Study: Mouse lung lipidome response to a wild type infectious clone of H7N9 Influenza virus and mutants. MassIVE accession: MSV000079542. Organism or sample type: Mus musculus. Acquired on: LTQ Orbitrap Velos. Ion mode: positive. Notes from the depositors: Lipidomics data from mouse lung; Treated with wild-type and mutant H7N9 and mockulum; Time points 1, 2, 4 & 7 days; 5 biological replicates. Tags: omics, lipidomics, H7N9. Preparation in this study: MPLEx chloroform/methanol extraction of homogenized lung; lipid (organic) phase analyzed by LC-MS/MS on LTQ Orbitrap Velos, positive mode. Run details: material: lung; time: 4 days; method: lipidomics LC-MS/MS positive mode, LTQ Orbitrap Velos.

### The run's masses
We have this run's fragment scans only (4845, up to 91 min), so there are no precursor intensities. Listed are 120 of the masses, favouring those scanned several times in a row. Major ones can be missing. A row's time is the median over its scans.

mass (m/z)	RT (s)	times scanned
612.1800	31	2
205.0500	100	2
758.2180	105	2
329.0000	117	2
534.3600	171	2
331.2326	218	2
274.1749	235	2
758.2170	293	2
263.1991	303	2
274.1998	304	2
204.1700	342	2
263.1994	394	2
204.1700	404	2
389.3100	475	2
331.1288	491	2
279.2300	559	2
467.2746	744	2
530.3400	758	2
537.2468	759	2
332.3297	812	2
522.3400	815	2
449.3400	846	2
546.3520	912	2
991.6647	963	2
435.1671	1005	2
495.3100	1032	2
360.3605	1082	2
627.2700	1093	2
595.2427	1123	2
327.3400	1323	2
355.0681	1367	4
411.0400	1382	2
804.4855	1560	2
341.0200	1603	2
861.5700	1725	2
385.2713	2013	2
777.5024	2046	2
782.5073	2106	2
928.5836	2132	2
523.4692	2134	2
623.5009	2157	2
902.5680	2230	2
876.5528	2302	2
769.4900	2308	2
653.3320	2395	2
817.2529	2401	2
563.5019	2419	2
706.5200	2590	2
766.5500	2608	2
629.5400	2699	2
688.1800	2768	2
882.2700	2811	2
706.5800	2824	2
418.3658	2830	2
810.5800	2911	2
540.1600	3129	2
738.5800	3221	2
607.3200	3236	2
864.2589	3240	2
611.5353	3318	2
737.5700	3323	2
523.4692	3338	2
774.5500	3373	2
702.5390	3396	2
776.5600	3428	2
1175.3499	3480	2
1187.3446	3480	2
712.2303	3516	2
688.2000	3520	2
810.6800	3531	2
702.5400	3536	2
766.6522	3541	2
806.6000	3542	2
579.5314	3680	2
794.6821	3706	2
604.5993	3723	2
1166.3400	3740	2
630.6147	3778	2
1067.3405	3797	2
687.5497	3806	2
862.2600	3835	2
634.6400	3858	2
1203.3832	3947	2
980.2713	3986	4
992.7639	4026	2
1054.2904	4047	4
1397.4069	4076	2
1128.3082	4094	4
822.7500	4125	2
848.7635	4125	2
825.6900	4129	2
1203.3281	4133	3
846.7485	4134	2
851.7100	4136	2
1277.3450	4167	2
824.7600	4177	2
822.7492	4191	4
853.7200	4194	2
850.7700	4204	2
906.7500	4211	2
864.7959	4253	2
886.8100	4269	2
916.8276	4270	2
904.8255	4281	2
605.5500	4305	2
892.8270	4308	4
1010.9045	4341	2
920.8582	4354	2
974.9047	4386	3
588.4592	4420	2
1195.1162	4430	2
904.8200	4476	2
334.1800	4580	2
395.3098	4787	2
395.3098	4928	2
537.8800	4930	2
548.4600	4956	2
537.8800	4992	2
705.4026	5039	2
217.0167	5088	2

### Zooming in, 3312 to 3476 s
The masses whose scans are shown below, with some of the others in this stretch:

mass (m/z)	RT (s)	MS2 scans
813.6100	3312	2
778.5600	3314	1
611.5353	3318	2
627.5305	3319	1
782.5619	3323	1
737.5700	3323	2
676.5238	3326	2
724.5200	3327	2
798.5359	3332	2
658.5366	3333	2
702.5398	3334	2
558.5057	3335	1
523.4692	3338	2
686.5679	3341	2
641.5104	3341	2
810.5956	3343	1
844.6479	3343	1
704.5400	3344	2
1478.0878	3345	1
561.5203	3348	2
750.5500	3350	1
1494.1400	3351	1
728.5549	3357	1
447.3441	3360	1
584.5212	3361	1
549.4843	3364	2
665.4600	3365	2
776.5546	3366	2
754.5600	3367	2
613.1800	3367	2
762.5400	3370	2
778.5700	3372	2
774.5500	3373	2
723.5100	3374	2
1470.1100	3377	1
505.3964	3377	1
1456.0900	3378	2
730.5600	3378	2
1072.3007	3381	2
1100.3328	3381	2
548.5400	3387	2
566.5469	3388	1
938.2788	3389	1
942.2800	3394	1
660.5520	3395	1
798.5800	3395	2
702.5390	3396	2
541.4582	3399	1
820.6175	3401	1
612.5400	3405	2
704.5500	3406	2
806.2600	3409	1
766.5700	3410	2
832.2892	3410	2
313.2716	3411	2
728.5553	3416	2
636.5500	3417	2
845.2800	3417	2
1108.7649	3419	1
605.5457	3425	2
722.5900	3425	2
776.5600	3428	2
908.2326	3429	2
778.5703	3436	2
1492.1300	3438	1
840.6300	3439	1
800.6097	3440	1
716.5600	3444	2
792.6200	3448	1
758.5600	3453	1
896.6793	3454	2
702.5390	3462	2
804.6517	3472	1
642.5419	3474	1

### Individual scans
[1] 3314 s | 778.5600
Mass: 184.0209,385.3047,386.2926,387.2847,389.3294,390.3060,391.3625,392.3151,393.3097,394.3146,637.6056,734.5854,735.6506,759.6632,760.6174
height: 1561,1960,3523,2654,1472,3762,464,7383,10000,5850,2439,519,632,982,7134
Ion formula probably C45H79NO7P+. What was isolated is the M+2 isotope of that ion.

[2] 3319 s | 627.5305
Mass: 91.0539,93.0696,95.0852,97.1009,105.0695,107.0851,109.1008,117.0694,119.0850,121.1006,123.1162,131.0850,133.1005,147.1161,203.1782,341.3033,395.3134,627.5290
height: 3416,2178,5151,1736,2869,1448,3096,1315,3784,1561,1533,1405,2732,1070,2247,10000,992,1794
Ion formula probably C41H71O4+.
Fragment ions: 91.0539 = C7H7+; 93.0696 = C7H9+; 95.0852 = C7H11+; 97.1009 = C7H13+; 105.0695 = C8H9+; 107.0851 = C8H11+; 109.1008 = C8H13+; 117.0694 = C9H9+; 119.0850 = C9H11+; 121.1006 = C9H13+; 123.1162 = C9H15+; 131.0850 = C10H11+; 133.1005 = C10H13+; 147.1161 = C11H15+; 203.1782 = C15H23+; 341.3033 = C21H41O3+; 395.3134 = C24H43O4+; 627.5290 = precursor

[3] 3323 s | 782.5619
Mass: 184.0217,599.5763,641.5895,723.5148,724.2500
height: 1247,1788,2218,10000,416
Probably PC 34:1, C42H82NO8P, as [M+Na]+. A better scan would help confirm this.
Fragment ions: 184.0217 = C5H7NNaO5+

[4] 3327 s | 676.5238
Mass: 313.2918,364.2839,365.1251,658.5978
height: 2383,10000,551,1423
Ion formula probably C37H75NO7P+.
Fragment ions: 364.2839 = C22H38NO3+

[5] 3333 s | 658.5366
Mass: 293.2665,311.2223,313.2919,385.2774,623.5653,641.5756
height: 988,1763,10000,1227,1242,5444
Ion formula C41H72NO5+; adduct and structure open. A better scan would help confirm this.

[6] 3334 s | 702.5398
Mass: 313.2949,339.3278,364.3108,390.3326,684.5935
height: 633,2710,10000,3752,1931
Ion formula probably C39H77NO7P+. Class: Glycerophospholipids. A better scan would help confirm this.

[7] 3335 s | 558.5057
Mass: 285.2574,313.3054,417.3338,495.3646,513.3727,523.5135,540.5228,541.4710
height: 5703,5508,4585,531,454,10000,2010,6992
Ion formula probably C33H68NO5+. A better scan would help confirm this. Much of the strong signal is not assigned to this ion.

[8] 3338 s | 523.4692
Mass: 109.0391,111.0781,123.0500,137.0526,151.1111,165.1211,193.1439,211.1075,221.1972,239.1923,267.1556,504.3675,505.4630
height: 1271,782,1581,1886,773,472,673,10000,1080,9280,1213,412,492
Ion formula C33H63O4+; adduct and structure open. A better scan would help confirm this.

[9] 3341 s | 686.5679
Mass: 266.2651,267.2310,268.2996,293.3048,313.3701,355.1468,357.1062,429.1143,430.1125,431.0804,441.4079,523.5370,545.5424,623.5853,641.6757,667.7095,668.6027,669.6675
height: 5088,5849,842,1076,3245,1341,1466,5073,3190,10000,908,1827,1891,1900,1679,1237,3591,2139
Ion formula probably C43H76NO5+.

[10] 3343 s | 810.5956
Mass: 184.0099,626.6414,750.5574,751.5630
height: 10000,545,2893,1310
Ion formula probably C46H85NO8P+.

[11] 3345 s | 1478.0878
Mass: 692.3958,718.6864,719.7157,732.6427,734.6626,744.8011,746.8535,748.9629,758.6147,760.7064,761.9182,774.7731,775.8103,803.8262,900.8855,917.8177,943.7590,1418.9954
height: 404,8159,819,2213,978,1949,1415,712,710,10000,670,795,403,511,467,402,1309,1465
Ion formula probably C82H156N2NaO14P2+. This ion alone may not settle the call. Much of the strong signal is not assigned to this ion.

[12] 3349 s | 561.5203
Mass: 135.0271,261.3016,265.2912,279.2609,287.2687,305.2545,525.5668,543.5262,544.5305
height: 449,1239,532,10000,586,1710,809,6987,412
Ion formula probably C37H69O3+. A better scan would help confirm this. Much of the strong signal is not assigned to this ion.

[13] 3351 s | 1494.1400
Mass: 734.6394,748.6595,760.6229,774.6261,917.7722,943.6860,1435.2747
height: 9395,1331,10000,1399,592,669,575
Ion formula probably C80H164N2NaO16P2+. This ion alone may not settle the call. Much of the strong signal is not assigned to this ion.

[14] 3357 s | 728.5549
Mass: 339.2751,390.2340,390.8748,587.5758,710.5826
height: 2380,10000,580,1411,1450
Ion C41H79NO7P+, likely [M+H]+ of C41H78NO7P; structure open. Class: Glycerophospholipids. A better scan would help confirm this.
Fragment ions: 587.5758 = C40H75O2+ (loss of CH4NO5P)

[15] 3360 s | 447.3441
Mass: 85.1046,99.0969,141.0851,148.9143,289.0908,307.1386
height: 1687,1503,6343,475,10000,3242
Ion formula probably C28H47O4+. A better scan would help confirm this. Much of the strong signal is not assigned to this ion.

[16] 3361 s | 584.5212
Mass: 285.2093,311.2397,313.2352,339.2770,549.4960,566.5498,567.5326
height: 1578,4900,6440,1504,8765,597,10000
Ion formula probably C35H70NO5+. Much of the strong signal is not assigned to this ion.

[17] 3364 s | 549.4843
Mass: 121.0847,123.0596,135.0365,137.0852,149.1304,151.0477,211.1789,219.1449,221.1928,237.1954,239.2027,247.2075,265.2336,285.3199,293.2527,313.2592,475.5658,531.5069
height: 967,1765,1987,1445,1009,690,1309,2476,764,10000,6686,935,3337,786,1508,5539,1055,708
Ion formula probably C35H65O4+.

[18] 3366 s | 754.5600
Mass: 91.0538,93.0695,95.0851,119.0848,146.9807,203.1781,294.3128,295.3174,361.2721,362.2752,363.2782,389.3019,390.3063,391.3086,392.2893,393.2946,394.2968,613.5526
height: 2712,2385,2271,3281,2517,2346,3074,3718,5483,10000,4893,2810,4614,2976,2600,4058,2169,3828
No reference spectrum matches. Formula: undetermined. By mass alone: 119.0848 C9H11+, 95.0851 C7H11+, 93.0695 C7H9+, 91.0538 C7H7+. Possible markers: 91.0538 (benzyl or tropylium).

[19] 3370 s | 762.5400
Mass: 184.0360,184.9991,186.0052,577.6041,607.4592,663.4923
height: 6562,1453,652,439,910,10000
Ion formula probably C44H77NO7P+. A better scan would help confirm this.

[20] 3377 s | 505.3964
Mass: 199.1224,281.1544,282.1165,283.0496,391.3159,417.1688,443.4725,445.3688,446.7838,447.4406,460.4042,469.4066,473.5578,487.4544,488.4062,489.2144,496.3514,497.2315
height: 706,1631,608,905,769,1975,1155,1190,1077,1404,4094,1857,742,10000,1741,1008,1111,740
Ion formula probably C30H53N2O4+. A better scan would help confirm this. Much of the strong signal is not assigned to this ion.

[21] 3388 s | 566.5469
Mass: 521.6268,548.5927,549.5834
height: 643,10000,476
Ion formula C36H72NO3+; adduct and structure open. A better scan would help confirm this. Much of the strong signal is not assigned to this ion.

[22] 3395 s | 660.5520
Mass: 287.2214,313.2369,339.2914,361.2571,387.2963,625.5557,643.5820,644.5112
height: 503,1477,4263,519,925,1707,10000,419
Ion formula probably C41H74NO5+. Much of the strong signal is not assigned to this ion.

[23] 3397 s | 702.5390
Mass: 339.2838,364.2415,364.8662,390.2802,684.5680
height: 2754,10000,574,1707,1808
Ion formula probably C39H77NO7P+. A better scan would help confirm this.

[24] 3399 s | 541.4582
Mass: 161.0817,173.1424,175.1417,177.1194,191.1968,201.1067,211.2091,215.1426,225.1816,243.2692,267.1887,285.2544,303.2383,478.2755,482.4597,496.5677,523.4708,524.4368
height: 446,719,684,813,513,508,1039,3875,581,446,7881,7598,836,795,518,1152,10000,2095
Ion formula C36H61O3+; adduct and structure open. A better scan would help confirm this. Much of the strong signal is not assigned to this ion.

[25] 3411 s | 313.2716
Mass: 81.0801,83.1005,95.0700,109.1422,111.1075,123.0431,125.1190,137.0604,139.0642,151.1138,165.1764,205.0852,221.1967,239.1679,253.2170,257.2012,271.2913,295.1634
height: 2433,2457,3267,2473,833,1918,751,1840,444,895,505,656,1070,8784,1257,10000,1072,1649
Ion formula C19H37O3+; adduct and structure open. A better scan would help confirm this. Much of the strong signal is not assigned to this ion.

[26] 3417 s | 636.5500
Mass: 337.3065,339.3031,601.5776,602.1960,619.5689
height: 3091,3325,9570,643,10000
Likely inorganic or metal-containing ion.

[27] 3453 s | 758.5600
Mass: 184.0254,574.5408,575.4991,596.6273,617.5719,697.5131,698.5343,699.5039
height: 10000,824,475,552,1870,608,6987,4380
Tentatively the lipid PC O-32:0;O (C40H82NO8P, [M+Na]+). This ion alone may not settle the call.
Fragment ions: 697.5131 = C38H75NaO7P+ (loss of C2H7NO)

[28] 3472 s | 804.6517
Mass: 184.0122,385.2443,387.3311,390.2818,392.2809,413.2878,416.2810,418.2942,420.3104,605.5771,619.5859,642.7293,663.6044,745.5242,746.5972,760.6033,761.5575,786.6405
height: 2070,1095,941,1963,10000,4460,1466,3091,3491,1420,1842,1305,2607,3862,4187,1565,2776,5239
Ion formula probably C45H90NO10+.

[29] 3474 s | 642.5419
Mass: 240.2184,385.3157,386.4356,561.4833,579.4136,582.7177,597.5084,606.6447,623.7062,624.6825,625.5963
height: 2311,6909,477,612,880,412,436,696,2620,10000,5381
Ion formula probably C41H72NO4+. A better scan would help confirm this. Much of the strong signal is not assigned to this ion.

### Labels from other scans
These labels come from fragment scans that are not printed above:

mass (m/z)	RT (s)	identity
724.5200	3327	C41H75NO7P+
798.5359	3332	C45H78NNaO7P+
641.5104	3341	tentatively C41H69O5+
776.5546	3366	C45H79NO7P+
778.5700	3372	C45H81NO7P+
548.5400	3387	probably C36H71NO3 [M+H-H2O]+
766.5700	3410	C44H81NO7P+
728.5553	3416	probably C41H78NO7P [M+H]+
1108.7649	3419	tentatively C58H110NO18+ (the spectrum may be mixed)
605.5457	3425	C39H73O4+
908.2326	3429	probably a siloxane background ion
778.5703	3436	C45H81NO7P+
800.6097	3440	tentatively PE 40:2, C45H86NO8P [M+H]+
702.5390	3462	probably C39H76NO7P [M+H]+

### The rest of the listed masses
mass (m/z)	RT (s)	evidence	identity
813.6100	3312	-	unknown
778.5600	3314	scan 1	perhaps an isotope peak of C45H79NO7P+
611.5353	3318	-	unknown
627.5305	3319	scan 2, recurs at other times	tentatively C41H71O4+ (perhaps background, or a peak's tail)
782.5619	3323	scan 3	likely PC 34:1, C42H82NO8P [M+Na]+
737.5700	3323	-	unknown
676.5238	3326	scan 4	tentatively C37H75NO7P+
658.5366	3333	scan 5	probably C41H72NO5+
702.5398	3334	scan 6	tentatively C39H77NO7P+
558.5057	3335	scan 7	tentatively C33H68NO5+ (the spectrum may be mixed)
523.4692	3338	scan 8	probably C33H63O4+
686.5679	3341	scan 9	tentatively C43H76NO5+
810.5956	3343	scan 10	tentatively C46H85NO8P+
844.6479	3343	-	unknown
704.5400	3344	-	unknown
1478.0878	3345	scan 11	tentatively C82H156N2NaO14P2+ (the spectrum may be mixed)
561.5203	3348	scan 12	tentatively C37H69O3+ (the spectrum may be mixed)
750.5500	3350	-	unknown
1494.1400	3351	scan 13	tentatively C80H164N2NaO16P2+ (the spectrum may be mixed)
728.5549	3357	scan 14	probably C41H78NO7P [M+H]+
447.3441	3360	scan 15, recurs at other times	tentatively C28H47O4+ (the spectrum may be mixed) (perhaps background, or a peak's tail)
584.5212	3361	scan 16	tentatively C35H70NO5+ (the spectrum may be mixed)
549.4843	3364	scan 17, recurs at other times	tentatively C35H65O4+ (perhaps background, or a peak's tail)
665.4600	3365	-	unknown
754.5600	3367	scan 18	unknown
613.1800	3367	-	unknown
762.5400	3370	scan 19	tentatively C44H77NO7P+
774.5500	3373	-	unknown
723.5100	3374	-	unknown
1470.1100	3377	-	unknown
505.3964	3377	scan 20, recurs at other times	tentatively C30H53N2O4+ (the spectrum may be mixed) (perhaps background, or a peak's tail)
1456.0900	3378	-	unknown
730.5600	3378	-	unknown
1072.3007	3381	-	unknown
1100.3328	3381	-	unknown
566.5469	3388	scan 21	probably C36H72NO3+ (the spectrum may be mixed)
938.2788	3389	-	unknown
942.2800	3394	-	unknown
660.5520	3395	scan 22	tentatively C41H74NO5+ (the spectrum may be mixed)
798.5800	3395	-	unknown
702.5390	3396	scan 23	tentatively C39H77NO7P+
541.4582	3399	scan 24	probably C36H61O3+ (the spectrum may be mixed)
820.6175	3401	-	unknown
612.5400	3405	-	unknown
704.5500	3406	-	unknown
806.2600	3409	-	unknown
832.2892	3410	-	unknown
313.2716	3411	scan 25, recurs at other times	probably C19H37O3+ (the spectrum may be mixed) (perhaps background, or a peak's tail)
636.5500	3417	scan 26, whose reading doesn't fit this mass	unknown
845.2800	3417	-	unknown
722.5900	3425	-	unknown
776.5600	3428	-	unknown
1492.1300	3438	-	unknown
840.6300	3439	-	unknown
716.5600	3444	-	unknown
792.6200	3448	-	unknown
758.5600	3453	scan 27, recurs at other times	tentatively PC O-32:0;O, C40H82NO8P [M+Na]+ (perhaps background, or a peak's tail)
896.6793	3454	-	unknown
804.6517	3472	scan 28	tentatively C45H90NO10+
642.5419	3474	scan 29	tentatively C41H72NO4+ (the spectrum may be mixed)